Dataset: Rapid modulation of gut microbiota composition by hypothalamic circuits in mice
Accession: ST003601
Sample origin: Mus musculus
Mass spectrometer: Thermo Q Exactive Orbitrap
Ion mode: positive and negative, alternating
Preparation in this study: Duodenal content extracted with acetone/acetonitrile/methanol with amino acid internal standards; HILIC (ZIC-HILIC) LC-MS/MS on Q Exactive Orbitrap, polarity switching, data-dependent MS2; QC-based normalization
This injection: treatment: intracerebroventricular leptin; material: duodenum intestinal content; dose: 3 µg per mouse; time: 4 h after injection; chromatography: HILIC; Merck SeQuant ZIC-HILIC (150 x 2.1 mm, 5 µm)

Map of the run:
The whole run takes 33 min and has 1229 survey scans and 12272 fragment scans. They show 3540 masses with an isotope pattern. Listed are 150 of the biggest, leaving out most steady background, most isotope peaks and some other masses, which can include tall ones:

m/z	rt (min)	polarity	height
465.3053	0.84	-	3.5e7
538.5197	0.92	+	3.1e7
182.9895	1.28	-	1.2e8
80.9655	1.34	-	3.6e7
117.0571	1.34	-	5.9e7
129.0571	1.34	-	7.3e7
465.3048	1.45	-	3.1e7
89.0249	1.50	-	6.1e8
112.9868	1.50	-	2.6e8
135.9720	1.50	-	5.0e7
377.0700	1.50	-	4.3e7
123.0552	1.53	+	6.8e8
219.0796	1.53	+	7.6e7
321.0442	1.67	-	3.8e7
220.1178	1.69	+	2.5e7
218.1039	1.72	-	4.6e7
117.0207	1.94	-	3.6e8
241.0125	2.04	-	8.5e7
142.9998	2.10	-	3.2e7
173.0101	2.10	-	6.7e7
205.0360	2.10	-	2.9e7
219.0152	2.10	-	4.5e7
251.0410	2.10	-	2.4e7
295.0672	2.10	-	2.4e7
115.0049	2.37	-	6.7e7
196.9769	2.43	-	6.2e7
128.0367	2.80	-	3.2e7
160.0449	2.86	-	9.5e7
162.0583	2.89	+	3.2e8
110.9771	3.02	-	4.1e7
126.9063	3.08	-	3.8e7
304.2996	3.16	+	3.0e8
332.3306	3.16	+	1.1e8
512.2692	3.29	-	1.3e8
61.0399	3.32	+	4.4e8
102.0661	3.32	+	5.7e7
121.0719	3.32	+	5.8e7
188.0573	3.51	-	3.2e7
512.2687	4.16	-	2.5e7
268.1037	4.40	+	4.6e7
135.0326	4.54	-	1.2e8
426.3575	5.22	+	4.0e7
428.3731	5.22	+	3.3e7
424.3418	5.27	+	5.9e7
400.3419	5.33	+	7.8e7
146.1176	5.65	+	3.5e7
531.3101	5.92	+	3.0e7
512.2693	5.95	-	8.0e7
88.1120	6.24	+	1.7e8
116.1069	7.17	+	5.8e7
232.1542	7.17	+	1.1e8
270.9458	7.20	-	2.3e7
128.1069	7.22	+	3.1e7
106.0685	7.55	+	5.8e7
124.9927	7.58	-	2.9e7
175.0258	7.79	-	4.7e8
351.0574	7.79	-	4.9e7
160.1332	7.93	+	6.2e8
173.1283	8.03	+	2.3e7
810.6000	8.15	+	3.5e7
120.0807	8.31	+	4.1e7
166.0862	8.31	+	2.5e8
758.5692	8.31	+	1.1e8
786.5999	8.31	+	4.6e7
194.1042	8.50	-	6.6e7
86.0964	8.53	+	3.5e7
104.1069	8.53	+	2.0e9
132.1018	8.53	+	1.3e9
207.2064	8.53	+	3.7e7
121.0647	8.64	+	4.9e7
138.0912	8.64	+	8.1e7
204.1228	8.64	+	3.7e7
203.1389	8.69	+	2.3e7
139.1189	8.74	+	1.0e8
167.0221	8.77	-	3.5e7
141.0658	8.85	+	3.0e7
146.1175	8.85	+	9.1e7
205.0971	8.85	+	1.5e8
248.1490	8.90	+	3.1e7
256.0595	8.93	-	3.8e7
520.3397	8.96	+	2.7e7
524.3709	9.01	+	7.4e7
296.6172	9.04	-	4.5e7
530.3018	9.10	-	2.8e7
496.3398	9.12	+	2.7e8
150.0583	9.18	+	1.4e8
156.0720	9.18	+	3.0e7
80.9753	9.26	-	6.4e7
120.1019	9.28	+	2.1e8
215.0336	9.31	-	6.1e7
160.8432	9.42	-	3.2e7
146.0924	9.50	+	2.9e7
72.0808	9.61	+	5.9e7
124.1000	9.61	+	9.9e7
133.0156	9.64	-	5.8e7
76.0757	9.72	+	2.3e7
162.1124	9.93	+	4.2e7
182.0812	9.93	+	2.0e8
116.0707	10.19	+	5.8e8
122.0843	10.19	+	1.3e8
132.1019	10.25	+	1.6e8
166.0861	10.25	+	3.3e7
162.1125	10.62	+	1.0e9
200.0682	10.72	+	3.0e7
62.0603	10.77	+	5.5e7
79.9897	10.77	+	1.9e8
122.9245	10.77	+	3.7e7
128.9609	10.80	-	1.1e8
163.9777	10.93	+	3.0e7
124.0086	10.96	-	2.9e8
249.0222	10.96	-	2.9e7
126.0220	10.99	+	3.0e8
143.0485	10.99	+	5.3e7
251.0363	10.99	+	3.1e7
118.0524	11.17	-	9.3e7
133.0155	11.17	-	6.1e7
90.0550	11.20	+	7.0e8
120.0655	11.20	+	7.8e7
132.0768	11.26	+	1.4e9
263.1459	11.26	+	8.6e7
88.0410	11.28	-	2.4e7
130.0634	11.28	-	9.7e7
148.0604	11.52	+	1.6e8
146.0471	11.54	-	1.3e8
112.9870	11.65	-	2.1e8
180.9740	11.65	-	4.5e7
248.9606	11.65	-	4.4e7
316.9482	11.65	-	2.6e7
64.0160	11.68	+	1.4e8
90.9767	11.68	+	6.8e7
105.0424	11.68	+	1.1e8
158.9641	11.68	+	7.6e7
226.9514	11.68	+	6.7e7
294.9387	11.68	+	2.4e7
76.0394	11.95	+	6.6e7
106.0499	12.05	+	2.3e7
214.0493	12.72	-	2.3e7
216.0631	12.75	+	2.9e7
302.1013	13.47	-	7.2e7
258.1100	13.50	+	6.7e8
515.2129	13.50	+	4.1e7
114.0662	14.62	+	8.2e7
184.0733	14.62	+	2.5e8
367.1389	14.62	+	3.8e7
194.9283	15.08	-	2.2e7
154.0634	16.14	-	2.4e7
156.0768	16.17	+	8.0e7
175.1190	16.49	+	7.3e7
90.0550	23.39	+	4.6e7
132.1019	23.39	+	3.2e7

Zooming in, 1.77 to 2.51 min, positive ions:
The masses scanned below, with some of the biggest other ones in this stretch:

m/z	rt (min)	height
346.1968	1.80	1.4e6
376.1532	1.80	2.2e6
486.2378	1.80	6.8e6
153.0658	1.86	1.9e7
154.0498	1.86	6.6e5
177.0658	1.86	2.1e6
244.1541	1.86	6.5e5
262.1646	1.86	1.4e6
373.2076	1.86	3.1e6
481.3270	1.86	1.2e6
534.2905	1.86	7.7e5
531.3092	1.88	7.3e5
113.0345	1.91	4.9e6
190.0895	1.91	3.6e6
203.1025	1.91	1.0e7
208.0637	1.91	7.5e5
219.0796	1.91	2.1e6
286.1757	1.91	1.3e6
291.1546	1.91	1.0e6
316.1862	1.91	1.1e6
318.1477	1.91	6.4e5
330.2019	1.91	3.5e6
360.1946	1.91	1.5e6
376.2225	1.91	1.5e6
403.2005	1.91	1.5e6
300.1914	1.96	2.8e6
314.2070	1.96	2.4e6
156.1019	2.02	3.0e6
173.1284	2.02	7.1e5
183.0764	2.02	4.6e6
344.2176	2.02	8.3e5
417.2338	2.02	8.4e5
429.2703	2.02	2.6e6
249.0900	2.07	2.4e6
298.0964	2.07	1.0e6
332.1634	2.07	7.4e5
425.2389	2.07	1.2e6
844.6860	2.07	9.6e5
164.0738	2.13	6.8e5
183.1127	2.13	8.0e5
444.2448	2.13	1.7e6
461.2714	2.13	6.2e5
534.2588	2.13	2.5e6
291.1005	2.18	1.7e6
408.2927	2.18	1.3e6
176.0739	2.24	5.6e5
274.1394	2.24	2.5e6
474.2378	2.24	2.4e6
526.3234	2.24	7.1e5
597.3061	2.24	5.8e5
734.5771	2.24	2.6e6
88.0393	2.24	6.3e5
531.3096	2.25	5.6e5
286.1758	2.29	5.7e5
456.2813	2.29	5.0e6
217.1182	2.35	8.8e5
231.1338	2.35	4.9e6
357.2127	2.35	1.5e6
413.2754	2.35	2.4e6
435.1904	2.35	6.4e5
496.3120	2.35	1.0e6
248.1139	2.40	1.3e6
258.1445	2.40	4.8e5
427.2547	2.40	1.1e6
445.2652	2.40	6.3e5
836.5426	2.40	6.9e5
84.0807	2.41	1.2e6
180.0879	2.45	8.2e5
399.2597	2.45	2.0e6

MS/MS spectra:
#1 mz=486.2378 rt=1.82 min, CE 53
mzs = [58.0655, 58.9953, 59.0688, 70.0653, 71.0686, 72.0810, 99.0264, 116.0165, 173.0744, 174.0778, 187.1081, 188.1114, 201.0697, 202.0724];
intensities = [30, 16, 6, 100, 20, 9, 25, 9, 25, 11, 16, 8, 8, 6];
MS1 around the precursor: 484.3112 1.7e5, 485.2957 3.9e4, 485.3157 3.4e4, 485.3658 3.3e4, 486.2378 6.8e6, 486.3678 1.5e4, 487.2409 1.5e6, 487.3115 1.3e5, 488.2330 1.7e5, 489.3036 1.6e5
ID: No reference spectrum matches. Formula: undetermined. Low-mass fragments fit 72.0810 C4H10N+, 70.0653 C4H8N+, 58.0655 C3H8N+.

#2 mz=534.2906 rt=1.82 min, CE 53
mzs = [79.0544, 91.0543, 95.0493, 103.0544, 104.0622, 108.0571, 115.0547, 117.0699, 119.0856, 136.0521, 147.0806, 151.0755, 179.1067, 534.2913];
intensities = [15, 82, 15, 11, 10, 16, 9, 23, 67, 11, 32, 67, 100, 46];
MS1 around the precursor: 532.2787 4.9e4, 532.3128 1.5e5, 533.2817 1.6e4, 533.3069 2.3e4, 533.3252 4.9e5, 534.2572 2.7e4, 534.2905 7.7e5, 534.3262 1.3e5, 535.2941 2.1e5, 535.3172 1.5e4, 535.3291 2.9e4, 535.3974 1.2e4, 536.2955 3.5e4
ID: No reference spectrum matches. Tentative formulas, best first: C25H44NO11+, score 0.89. If C25H44NO11+: fragments: 179.1067 C11H15O2+, 151.0755 C9H11O2+, 147.0806 C10H11O+, 119.0856 C9H11+, 117.0699 C9H9+, 115.0547 C9H7+, 103.0544 C8H7+, 95.0493 C6H7O+, 91.0543 C7H7+, 79.0544 C6H7+.

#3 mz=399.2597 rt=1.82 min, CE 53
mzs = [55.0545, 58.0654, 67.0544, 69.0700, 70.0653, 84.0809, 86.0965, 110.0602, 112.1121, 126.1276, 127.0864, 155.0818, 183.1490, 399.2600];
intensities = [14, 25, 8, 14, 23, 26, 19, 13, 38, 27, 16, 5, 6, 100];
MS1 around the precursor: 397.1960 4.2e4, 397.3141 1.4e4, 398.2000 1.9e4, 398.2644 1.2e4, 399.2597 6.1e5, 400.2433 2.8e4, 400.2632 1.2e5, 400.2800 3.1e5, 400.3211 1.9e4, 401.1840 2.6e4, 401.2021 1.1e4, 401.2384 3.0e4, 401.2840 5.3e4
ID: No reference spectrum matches. Tentative formulas, best first: C19H35N4O5+, score 0.52. The first would be C19H34N4O5 as [M+H]+. If C19H35N4O5+: assigned product ions: 183.1490 C10H19N2O+, 155.0818 C7H11N2O2+, 127.0864 C6H11N2O+, 126.1276 C8H16N+, 112.1121 C7H14N+, 110.0602 C6H8NO+, 86.0965 C5H12N+, 84.0809 C5H10N+, 70.0653 C4H8N+, 69.0700 C5H9+, 67.0544 C5H7+, 58.0654 C3H8N+, 55.0545 C4H7+.

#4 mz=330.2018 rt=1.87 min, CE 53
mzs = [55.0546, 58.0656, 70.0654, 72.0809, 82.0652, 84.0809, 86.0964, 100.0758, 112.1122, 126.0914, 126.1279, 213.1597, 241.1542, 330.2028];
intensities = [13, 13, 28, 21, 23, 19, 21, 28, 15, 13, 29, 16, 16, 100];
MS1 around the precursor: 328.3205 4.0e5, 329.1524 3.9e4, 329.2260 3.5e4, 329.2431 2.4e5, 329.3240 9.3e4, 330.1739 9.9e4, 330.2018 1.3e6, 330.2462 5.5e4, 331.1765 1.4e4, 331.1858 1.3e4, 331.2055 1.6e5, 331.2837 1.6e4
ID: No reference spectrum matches. Tentative formulas, best first: C15H28N3O5+, score 0.46. Low-mass fragments fit 126.1279 C8H16N+, 126.0914 C7H12NO+, 112.1122 C7H14N+, 100.0758 C5H10NO+, 86.0964 C5H12N+, 84.0809 C5H10N+, 82.0652 C5H8N+, 72.0809 C4H10N+, 70.0654 C4H8N+, 58.0656 C3H8N+, 55.0546 C4H7+.

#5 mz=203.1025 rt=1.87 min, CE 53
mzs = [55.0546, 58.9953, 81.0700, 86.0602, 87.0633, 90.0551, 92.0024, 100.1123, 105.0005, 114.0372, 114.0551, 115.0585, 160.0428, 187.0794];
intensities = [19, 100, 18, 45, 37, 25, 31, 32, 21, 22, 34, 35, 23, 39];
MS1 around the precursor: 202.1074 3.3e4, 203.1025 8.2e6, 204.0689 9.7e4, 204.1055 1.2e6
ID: Best ion formula, uncertain: C8H15N2O4+. Much of the strong signal is not assigned to this ion.

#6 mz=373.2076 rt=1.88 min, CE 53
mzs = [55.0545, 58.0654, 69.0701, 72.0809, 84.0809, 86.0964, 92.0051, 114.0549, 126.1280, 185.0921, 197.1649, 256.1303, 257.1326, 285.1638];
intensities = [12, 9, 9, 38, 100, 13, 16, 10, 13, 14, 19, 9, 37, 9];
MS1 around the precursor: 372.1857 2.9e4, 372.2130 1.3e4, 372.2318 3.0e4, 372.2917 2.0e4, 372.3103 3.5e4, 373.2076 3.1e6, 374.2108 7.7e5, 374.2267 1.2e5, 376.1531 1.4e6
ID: Likely formula C16H28N4O6 ([M+H]+, ion C16H29N4O6+). A better scan would help confirm this.
Annotated peaks:
  256.1303 = C11H18N3O4+
  197.1649 = C11H21N2O+
  185.0921 = C8H13N2O3+
  126.1280 = C8H16N+
  114.0549 = C5H8NO2+
  86.0964 = C5H12N+
  84.0809 = C5H10N+
  72.0809 = C4H10N+
  69.0701 = C5H9+
  58.0654 = C3H8N+
  55.0545 = C4H7+
Possible structures for C16H28N4O6 [M+H]+ (probability):
  CC(=O)NC(C)C(=O)NC(C)C(=O)NC(C)C(=O)NC(C(=O)O)C(C)C (in silico), p=15%
  CC(=O)NC(C)C(=O)NC(C)C(=O)NC(C(=O)NC(C)C(=O)O)C(C)C, p=3%
  something else, p=82%

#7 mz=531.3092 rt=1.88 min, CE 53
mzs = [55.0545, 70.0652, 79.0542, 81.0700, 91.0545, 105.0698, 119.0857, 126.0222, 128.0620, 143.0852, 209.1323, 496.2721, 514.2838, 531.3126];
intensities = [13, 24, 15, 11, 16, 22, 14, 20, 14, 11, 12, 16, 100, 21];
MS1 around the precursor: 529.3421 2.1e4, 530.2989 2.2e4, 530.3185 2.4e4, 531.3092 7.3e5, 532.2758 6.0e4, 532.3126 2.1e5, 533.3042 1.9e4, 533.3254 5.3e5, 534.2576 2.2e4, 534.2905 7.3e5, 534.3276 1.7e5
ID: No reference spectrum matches. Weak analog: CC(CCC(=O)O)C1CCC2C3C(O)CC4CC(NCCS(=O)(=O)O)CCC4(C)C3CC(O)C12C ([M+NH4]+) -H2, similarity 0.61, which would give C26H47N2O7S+. Tentative formulas, best first: C26H47N2O7S+, score 0.80. If C26H47N2O7S+: fragments: 514.2838 C26H44NO7S+, 496.2721 C26H42NO6S+, 143.0852 C11H11+, 126.0222 C2H8NO3S+, 119.0857 C9H11+, 105.0698 C8H9+, 91.0545 C7H7+, 81.0700 C6H9+, 79.0542 C6H7+, 70.0652 C4H8N+, 55.0545 C4H7+. Precursor loses NH3 to 514.2838, H2O + NH3 to 496.2721.

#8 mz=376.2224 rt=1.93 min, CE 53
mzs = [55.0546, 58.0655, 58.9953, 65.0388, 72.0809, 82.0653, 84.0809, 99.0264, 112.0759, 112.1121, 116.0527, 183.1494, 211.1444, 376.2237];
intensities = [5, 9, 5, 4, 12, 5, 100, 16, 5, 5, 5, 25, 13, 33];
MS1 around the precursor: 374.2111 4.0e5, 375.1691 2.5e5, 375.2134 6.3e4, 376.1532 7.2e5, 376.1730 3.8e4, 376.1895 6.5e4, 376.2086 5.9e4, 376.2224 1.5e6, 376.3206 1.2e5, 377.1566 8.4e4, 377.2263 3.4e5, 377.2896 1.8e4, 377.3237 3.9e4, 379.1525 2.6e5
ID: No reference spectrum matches. Tentative formulas, best first: C20H30N3O4+, score 0.11. Low-mass fragments fit 112.1121 C7H14N+, 84.0809 C5H10N+, 72.0809 C4H10N+, 58.0655 C3H8N+, 55.0546 C4H7+.

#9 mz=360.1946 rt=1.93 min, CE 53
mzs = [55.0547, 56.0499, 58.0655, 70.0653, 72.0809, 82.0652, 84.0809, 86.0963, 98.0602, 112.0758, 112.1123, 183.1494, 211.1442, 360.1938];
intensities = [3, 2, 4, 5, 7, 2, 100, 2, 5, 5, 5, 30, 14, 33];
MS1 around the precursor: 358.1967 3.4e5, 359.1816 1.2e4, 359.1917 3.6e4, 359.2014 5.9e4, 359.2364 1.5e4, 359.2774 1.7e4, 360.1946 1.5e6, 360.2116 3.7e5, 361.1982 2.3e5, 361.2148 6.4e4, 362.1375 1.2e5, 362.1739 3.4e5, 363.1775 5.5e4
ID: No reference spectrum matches. Tentative formulas, best first: C16H30N3O4S+, score 0.54. The first would be C16H29N3O4S as [M+H]+. If C16H30N3O4S+: fragments: 211.1442 C11H19N2O2+, 183.1494 C10H19N2O+, 112.1123 C7H14N+, 112.0758 C6H10NO+, 98.0602 C5H8NO+, 84.0809 C5H10N+, 72.0809 C4H10N+, 70.0653 C4H8N+, 58.0655 C3H8N+.

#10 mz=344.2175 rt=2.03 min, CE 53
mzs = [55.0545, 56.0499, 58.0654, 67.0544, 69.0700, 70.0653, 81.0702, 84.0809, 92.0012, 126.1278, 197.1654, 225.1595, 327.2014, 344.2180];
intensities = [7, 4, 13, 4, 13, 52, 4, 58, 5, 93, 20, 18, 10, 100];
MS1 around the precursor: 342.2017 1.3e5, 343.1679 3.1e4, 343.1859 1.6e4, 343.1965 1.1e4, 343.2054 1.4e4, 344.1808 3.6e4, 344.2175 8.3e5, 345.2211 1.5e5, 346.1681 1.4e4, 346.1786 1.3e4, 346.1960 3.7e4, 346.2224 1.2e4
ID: Best ion formula, uncertain: C16H30N3O5+. This ion alone may not settle the call.
Annotated peaks:
  344.2180 = C16H30N3O5+ precursor
  225.1595 = C12H21N2O2+
  197.1654 = C11H21N2O+
  126.1278 = C8H16N+
  84.0809 = C5H10N+
  81.0702 = C6H9+
  70.0653 = C4H8N+
  69.0700 = C5H9+
  67.0544 = C5H7+
  58.0654 = C3H8N+
  56.0499 = C3H6N+
  55.0545 = C4H7+

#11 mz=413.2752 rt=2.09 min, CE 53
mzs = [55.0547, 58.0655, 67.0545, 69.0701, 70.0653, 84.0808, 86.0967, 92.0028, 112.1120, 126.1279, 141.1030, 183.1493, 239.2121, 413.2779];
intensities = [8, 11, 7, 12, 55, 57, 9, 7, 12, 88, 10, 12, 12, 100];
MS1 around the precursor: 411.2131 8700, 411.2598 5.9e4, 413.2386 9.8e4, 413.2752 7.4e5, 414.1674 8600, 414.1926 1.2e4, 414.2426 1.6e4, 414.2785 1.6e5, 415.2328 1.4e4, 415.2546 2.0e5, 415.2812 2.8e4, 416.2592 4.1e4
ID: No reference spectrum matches. Tentative formulas, best first: C20H37N4O5+, score 0.34. Low-mass fragments fit 126.1279 C8H16N+, 112.1120 C7H14N+, 86.0967 C5H12N+, 84.0808 C5H10N+, 70.0653 C4H8N+, 69.0701 C5H9+, 67.0545 C5H7+, 58.0655 C3H8N+, 55.0547 C4H7+.

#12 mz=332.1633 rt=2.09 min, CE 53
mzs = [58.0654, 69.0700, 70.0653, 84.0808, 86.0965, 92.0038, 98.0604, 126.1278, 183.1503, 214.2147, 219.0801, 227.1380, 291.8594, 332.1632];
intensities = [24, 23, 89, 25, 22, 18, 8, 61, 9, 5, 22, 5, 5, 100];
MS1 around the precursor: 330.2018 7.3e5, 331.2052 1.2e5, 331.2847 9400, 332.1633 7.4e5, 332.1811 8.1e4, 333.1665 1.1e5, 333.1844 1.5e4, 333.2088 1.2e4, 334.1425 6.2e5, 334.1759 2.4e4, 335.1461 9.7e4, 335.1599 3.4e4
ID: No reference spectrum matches. Tentative formulas, best first: C14H26N3O4S+, score 0.45. Low-mass fragments fit 126.1278 C8H16N+, 98.0604 C5H8NO+, 86.0965 C5H12N+, 84.0808 C5H10N+, 70.0653 C4H8N+, 69.0700 C5H9+, 58.0654 C3H8N+.

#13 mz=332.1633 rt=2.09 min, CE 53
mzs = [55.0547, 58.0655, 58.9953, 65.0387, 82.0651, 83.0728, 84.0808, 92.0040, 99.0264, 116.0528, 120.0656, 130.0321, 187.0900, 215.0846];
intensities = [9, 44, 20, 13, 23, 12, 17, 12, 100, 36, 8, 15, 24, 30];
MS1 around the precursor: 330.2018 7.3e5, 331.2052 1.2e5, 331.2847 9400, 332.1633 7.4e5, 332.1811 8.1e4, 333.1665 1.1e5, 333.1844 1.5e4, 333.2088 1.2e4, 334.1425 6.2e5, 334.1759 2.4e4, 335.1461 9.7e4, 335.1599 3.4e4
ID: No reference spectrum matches. Tentative formulas, best first: C14H26N3O4S+, score 0.18. Low-mass fragments fit 120.0656 C4H10NO3+, 84.0808 C5H10N+, 82.0651 C5H8N+, 65.0387 C5H5+, 58.0655 C3H8N+, 55.0547 C4H7+.

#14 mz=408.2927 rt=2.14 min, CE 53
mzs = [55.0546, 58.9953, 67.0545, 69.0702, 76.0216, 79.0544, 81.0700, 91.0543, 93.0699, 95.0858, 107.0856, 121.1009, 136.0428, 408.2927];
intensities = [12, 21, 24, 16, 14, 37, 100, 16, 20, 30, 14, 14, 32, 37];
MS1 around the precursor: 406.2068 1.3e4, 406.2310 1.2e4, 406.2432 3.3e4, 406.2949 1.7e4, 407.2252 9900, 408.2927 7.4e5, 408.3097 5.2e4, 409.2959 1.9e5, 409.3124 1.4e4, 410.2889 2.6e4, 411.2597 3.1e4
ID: Likely formula C24H41NO2S ([M+H]+, ion C24H42NO2S+).
Annotated peaks:
  408.2927 = C24H42NO2S+ precursor
  136.0428 = C4H10NO2S+
  121.1009 = C9H13+
  107.0856 = C8H11+
  95.0858 = C7H11+
  93.0699 = C7H9+
  91.0543 = C7H7+
  81.0700 = C6H9+
  79.0544 = C6H7+
  76.0216 = C2H6NS+
  69.0702 = C5H9+
  67.0545 = C5H7+
  58.9953 = C2H3S+
  55.0546 = C4H7+
Possible structures for C24H41NO2S [M+H]+ (probability):
  COC(=O)C(N)CSCC=C(C)CCC=C(C)CCC=C(C)CCC=C(C)C, p=35%
  COC(=O)C(CS)NCC=C(C)CCC=C(C)CCC=C(C)CCC=C(C)C, p=4%
  COC(=O)C(N)CSC(C=C(C)CCC=C(C)C)CC=C(C)CCC=C(C)C, p=3%
  something else, p=58%

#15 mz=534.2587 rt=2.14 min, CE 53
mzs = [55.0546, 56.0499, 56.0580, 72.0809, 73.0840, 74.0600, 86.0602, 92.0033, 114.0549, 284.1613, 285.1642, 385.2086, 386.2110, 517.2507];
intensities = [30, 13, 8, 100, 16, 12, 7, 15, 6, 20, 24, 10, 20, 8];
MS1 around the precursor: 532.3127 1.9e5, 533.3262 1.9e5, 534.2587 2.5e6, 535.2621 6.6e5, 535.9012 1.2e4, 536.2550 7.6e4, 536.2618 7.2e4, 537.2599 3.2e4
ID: Best ion formula, uncertain: C22H40N5O8S+.
Annotated peaks:
  386.2110 = C18H32N3O4S+
  385.2086 = C17H29N4O6+
  284.1613 = C13H22N3O4+
  114.0549 = C5H8NO2+
  86.0602 = C4H8NO+
  74.0600 = C3H8NO+
  72.0809 = C4H10N+
  56.0499 = C3H6N+
  55.0546 = C4H7+

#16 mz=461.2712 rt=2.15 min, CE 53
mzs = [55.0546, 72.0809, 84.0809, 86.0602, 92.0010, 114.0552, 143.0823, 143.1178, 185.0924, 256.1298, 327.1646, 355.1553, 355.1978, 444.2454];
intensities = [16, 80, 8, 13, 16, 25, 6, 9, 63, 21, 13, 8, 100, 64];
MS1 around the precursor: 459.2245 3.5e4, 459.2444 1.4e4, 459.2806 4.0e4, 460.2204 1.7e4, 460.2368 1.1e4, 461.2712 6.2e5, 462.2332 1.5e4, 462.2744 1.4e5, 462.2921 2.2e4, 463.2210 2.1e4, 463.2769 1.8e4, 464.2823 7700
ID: Likely formula C19H33N5O7 ([M+NH4]+, ion C19H37N6O7+).
Annotated peaks:
  444.2454 = C19H34N5O7+ loss of NH3
  355.1978 = C16H27N4O5+
  256.1298 = C11H18N3O4+
  185.0924 = C8H13N2O3+
  143.1178 = C7H15N2O+
  143.0823 = C6H11N2O2+
  114.0552 = C5H8NO2+
  92.0010 = C4N2O+•
  86.0602 = C4H8NO+
  84.0809 = C5H10N+
  72.0809 = C4H10N+
  55.0546 = C4H7+
Possible structures for C19H33N5O7 [M+NH4]+ (probability):
  CC(=O)NC(C)C(=O)NC(C)C(=O)NC(C)C(=O)NC(C(=O)NC(C)C(=O)O)C(C)C (in silico), p=15%
  something else, p=85%

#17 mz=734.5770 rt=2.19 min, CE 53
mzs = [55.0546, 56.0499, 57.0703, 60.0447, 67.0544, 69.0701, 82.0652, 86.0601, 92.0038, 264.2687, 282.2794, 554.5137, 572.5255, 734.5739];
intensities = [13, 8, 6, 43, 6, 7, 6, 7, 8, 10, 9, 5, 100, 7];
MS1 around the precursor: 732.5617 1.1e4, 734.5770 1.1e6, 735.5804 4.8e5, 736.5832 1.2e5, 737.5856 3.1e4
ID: Composition C40H80NO10+; not identified further.
Annotated peaks:
  734.5739 = C40H80NO10+ precursor
  572.5255 = C34H70NO5+
  554.5137 = C34H68NO4+
  282.2794 = C18H36NO+
  264.2687 = C18H34N+
  86.0601 = C4H8NO+
  82.0652 = C5H8N+
  69.0701 = C5H9+
  67.0544 = C5H7+
  60.0447 = C2H6NO+
  57.0703 = C4H9+
  56.0499 = C3H6N+
  55.0546 = C4H7+

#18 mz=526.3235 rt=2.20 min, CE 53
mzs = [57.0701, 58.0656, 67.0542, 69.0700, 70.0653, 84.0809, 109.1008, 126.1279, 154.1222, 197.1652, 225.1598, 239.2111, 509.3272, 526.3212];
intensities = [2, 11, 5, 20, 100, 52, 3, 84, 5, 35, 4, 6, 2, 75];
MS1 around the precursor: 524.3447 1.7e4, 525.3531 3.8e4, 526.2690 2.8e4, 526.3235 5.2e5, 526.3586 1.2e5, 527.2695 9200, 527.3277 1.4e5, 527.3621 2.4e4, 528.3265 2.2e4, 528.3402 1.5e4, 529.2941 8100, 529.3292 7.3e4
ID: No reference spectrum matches. Formula: undetermined. Low-mass fragments fit 126.1279 C8H16N+, 84.0809 C5H10N+, 70.0653 C4H8N+, 69.0700 C5H9+, 58.0656 C3H8N+.

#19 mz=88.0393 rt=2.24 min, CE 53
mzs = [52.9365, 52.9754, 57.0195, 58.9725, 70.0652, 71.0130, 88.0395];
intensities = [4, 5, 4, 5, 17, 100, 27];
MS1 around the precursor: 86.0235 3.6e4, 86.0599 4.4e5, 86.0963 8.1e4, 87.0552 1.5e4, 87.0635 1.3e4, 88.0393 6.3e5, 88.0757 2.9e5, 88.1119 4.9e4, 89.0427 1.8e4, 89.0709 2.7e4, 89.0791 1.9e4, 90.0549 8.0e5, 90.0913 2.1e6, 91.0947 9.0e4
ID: Composition C3H6NO2+; not identified further. A better scan would help confirm this.
Annotated peaks:
  88.0395 = C3H6NO2+ precursor
  71.0130 = C3H3O2+ loss of NH3

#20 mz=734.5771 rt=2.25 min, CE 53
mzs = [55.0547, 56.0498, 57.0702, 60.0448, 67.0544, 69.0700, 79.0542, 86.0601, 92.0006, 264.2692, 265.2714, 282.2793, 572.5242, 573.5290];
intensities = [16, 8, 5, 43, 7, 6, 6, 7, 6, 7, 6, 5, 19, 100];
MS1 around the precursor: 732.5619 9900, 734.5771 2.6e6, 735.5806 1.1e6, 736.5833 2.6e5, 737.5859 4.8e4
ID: Best ion formula, uncertain: C40H80NO10+.

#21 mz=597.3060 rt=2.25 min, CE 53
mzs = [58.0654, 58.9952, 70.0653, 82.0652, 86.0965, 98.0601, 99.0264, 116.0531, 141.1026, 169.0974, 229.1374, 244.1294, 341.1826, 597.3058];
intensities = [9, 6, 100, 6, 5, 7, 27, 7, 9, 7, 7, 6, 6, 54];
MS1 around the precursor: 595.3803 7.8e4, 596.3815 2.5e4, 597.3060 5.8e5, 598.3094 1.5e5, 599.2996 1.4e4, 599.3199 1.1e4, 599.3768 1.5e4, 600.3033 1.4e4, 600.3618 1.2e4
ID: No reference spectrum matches. Tentative formulas, best first: C27H45N6O7S+, score 0.18; C33H43F2N4O2S+, score 0.15. Low-mass fragments fit 169.0974 C8H13N2O2+, 141.1026 C7H13N2O+, 98.0601 C5H8NO+, 86.0965 C5H12N+, 82.0652 C5H8N+, 70.0653 C4H8N+, 58.0654 C3H8N+.

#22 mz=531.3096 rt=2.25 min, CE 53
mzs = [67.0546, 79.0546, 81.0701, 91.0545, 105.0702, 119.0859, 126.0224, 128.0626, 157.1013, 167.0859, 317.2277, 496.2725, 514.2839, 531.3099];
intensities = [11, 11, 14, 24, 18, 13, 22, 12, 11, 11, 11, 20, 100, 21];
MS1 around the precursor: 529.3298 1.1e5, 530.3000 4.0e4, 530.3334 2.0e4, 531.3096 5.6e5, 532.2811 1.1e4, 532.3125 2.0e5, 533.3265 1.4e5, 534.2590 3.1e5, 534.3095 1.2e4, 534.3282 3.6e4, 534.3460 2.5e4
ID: Best ion formula, uncertain: C26H47N2O7S+. The call may need more than this one scan.
Annotated peaks:
  531.3099 = C26H47N2O7S+ precursor
  514.2839 = C26H44NO7S+ loss of NH3
  496.2725 = C26H42NO6S+ loss of H2O + NH3
  157.1013 = C12H13+
  128.0626 = C10H8+•
  126.0224 = C2H8NO3S+
  119.0859 = C9H11+
  105.0702 = C8H9+
  91.0545 = C7H7+
  81.0701 = C6H9+
  79.0546 = C6H7+
  67.0546 = C5H7+
Possible structures for C26H43NO7S [M+NH4]+ (probability):
  CC(CCC(=O)NCCS(=O)(=O)O)C1CCC2C3C(=O)C(O)C4CC(O)CCC4(C)C3CCC12C (in silico), p=10%
  7-oxo-taurodeoxycholate, CC(CCC(=O)NCCS(=O)(=O)O)C1CCC2C3C(=O)CC4CC(O)CCC4(C)C3CC(O)C12C, p=10%
  something else, p=80%

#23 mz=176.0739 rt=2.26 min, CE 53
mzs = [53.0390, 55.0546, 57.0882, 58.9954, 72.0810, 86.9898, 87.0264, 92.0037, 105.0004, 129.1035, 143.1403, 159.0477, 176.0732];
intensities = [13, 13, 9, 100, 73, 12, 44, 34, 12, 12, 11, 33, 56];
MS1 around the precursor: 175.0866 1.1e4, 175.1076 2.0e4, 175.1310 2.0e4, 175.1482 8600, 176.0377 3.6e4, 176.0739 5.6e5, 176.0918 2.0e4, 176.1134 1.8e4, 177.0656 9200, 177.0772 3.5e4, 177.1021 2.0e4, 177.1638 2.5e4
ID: Likely formula C7H13NO2S ([M+H]+, ion C7H14NO2S+). Class: Carboxylic acids and derivatives.
Annotated peaks:
  176.0732 = C7H14NO2S+ precursor
  159.0477 = C7H11O2S+ loss of NH3
  105.0004 = C3H5O2S+ loss of C4H9N
  87.0264 = C4H7S+ loss of C3H7NO2
  86.9898 = C3H3OS+ loss of C4H11NO
  72.0810 = C4H10N+
  58.9954 = C2H3S+
  55.0546 = C4H7+
  53.0390 = C4H5+
Possible structures for C7H13NO2S [M+H]+ (probability):
  2-propyl-1,3-thiazolidine-4-carboxylic acid, CCCC1NC(C(=O)O)CS1, p=14%
  2-propan-2-yl-1,3-thiazolidine-4-carboxylic acid, CC(C)C1NC(C(=O)O)CS1, p=8%
  something else, p=78%

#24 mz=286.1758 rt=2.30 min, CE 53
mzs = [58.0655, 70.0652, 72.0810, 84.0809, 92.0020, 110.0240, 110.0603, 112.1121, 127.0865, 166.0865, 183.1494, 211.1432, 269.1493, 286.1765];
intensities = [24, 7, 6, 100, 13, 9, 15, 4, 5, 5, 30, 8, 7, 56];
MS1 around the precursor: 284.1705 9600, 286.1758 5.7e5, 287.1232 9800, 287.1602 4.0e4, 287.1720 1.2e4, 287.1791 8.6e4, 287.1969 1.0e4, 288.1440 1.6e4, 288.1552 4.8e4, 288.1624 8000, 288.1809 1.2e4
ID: C13H24N3O4+ fits the precursor's mass; [M+H]+ of C13H23N3O4. Structure not assigned.
Annotated peaks:
  286.1765 = C13H24N3O4+ precursor
  269.1493 = C13H21N2O4+ loss of NH3
  183.1494 = C10H19N2O+
  166.0865 = C9H12NO2+
  127.0865 = C6H11N2O+
  112.1121 = C7H14N+
  110.0603 = C6H8NO+
  110.0240 = C5H4NO2+
  84.0809 = C5H10N+
  72.0810 = C4H10N+
  70.0652 = C4H8N+
  58.0655 = C3H8N+

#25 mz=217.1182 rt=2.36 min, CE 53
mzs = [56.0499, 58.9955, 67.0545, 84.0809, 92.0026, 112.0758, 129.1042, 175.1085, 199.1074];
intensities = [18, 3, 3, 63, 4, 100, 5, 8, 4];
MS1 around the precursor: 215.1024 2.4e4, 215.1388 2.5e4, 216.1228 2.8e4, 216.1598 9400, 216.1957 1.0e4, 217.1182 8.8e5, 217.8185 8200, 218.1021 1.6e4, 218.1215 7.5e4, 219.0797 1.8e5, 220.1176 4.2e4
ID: Likely formula C9H16N2O4 ([M+H]+, ion C9H17N2O4+). Class: Carboxylic acids and derivatives.
Annotated peaks:
  199.1074 = C9H15N2O3+ loss of H2O
  175.1085 = C7H15N2O3+ loss of C2H2O
  112.0758 = C6H10NO+
  84.0809 = C5H10N+
  56.0499 = C3H6N+
Possible structures for C9H16N2O4 [M+H]+ (probability):
  2-acetamido-6-formamidohexanoic acid, CC(=O)NC(CCCCNC=O)C(=O)O (in silico), p=15%
  2,5-Bis(acetylamino)pentanoic acid, CC(=O)NCCCC(NC(C)=O)C(=O)O, p=3%
  6-acetamido-2-formamidohexanoic acid, CC(=O)NCCCCC(NC=O)C(=O)O, p=3%
  something else, p=79%

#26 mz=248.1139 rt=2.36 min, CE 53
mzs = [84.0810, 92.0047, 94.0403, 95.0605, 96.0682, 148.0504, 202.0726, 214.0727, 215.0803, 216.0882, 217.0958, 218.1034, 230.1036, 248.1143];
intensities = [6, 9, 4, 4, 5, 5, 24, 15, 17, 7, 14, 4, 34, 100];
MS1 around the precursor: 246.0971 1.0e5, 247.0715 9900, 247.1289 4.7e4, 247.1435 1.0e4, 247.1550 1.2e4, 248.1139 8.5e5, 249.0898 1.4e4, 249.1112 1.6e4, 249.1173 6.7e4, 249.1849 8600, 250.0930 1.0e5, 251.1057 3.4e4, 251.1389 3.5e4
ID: Best ion formula, uncertain: C11H14N5O2+.
Annotated peaks:
  248.1143 = C11H14N5O2+ precursor
  230.1036 = C11H12N5O+ loss of H2O
  218.1034 = C10H12N5O+ loss of CH2O
  217.0958 = C10H11N5O+•
  216.0882 = C10H10N5O+ loss of CH4O
  215.0803 = C10H9N5O+•
  214.0727 = C10H8N5O+
  202.0726 = C9H8N5O+ loss of C2H6O
  148.0504 = C7H6N3O+
  95.0605 = C5H7N2+
  94.0403 = C4H4N3+
  84.0810 = C5H10N+
Possible structures for C11H13N5O2 [M+H]+ (probability):
  CC(CO)c1cn2c3nc[nH]c3c(=O)n(C)c2n1 (in silico), p=15%
  something else, p=85%

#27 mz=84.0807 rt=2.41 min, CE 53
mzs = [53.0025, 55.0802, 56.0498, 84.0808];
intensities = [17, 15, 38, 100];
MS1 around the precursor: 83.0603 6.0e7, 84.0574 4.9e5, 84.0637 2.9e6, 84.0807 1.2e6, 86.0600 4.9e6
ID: Composition C5H10N+; not identified further. Possibly formed in the source.
Annotated peaks:
  84.0808 = C5H10N+ precursor
  56.0498 = C3H6N+ loss of C2H4

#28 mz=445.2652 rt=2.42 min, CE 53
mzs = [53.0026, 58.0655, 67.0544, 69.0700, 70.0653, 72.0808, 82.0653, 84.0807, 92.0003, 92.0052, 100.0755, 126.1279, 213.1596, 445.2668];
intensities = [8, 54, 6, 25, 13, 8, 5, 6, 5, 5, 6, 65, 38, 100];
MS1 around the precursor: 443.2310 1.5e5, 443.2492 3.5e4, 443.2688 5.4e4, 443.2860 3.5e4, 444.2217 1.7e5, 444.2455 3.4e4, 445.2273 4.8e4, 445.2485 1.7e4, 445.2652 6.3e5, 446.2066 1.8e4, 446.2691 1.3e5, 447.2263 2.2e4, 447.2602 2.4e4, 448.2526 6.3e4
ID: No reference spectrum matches. Tentative formulas, best first: C20H37N4O7+, score 0.21. Low-mass fragments fit 126.1279 C8H16N+, 100.0755 C5H10NO+, 84.0807 C5H10N+, 82.0653 C5H8N+, 72.0808 C4H10N+, 70.0653 C4H8N+, 69.0700 C5H9+, 67.0544 C5H7+, 58.0655 C3H8N+.

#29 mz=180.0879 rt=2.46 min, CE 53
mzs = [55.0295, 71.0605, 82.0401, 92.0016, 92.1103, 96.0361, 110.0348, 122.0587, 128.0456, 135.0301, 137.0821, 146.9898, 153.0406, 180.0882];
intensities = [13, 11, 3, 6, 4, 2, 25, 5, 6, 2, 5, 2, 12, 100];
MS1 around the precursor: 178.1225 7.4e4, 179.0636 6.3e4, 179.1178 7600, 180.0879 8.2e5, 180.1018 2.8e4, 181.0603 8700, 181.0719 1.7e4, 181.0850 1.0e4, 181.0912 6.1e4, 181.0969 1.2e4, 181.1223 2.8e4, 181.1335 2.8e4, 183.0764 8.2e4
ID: Likely formula C7H9N5O ([M+H]+, ion C7H10N5O+).
Annotated peaks:
  180.0882 = C7H10N5O+ precursor
  137.0821 = C6H9N4+ loss of HNCO
  135.0301 = C5H3N4O+ loss of C2H7N
  122.0587 = C5H6N4+•
  110.0348 = C4H4N3O+ loss of C3H6N2
  82.0401 = C3H4N3+ loss of C4H6N2O
  71.0605 = C3H7N2+
  55.0295 = C2H3N2+
Possible structures for C7H9N5O [M+H]+ (probability):
  CN(C)c1nc2nc[nH]c2c(=O)[nH]1, p=46%
  something else, p=54%

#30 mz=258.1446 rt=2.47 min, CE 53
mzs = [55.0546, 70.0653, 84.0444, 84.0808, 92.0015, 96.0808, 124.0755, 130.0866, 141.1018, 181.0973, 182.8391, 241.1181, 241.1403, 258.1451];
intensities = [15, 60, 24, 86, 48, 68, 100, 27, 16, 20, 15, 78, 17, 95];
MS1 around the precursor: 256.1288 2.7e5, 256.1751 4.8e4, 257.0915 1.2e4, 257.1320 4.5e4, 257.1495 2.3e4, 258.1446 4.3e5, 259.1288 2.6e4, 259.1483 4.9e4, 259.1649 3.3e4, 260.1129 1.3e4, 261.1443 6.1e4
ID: Best ion formula, uncertain: C11H20N3O4+.
Annotated peaks:
  258.1451 = C11H20N3O4+ precursor
  241.1181 = C11H17N2O4+ loss of NH3
  181.0973 = C9H13N2O2+ loss of C2H7NO2
  141.1018 = C7H13N2O+
  130.0866 = C6H12NO2+
  124.0755 = C7H10NO+
  96.0808 = C6H10N+
  92.0015 = C4N2O+•
  84.0808 = C5H10N+
  84.0444 = C4H6NO+
  70.0653 = C4H8N+
  55.0546 = C4H7+

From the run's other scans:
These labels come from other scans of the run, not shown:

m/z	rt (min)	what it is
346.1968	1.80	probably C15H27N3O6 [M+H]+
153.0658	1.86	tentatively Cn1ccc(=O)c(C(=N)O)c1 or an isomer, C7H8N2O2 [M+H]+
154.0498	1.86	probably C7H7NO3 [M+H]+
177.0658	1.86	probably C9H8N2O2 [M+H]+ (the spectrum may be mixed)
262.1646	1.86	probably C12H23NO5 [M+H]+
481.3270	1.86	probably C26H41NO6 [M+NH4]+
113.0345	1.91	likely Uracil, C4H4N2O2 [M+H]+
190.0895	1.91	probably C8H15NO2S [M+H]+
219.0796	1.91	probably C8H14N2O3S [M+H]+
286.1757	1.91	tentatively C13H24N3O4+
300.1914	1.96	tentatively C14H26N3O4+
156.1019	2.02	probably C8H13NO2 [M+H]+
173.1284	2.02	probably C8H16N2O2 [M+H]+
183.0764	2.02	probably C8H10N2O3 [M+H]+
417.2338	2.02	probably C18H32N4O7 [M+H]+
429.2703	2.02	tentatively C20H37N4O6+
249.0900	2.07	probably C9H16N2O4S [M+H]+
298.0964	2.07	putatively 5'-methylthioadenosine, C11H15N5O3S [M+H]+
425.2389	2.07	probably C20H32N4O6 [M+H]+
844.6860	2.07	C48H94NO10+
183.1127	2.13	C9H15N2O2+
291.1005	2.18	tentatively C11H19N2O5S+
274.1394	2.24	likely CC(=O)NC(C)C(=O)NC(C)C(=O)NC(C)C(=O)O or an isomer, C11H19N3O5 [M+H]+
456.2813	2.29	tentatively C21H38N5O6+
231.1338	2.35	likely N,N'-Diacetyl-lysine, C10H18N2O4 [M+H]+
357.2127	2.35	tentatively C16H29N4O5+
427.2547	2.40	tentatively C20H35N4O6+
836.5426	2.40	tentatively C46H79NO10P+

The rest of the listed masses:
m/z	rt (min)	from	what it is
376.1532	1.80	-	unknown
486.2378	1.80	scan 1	unknown
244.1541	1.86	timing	probably [M+H-H2O]+ of the molecule that gives 262.1646 (C12H23NO5)
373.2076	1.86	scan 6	probably C16H28N4O6 [M+H]+
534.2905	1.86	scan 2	unknown
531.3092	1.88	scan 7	unknown
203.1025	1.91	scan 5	tentatively C8H15N2O4+ (the spectrum may be mixed)
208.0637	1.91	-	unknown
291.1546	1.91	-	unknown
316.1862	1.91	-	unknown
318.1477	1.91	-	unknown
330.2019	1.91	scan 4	unknown
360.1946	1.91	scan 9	unknown
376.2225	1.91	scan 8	unknown
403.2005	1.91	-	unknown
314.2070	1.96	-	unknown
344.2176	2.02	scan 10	tentatively C16H30N3O5+
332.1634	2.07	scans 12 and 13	unknown
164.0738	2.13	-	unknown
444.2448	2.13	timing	probably [M+H]+ of the molecule that gives 461.2714 (C19H33N5O7)
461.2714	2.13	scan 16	probably C19H33N5O7 [M+NH4]+
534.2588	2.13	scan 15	tentatively C22H40N5O8S+
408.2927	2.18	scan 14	probably C24H41NO2S [M+H]+
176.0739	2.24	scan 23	probably C7H13NO2S [M+H]+
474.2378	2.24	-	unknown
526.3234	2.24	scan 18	unknown
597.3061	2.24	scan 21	unknown
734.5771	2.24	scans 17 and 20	C40H80NO10+
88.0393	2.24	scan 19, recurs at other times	probably C3H6NO2+ (perhaps background, or a peak's tail)
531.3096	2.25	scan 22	tentatively C26H47N2O7S+
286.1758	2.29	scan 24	probably C13H23N3O4 [M+H]+
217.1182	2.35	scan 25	probably C9H16N2O4 [M+H]+
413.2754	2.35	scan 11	unknown
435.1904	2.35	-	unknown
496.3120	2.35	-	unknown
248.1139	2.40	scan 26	tentatively C11H14N5O2+
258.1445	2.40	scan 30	tentatively C11H20N3O4+
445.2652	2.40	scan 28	unknown
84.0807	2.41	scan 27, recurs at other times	C5H10N+ (perhaps background, or a peak's tail)
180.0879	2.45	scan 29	probably C7H9N5O [M+H]+
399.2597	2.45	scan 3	unknown

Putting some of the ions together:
- At 1.86 min, 2 masses probably come from one molecule, C12H23NO5: 262.1646 [M+H]+ and 244.1541 [M+H-H2O]+.
- At 2.13 min, 2 masses probably come from one molecule, C19H33N5O7: 461.2714 [M+NH4]+ and 444.2448 [M+H]+.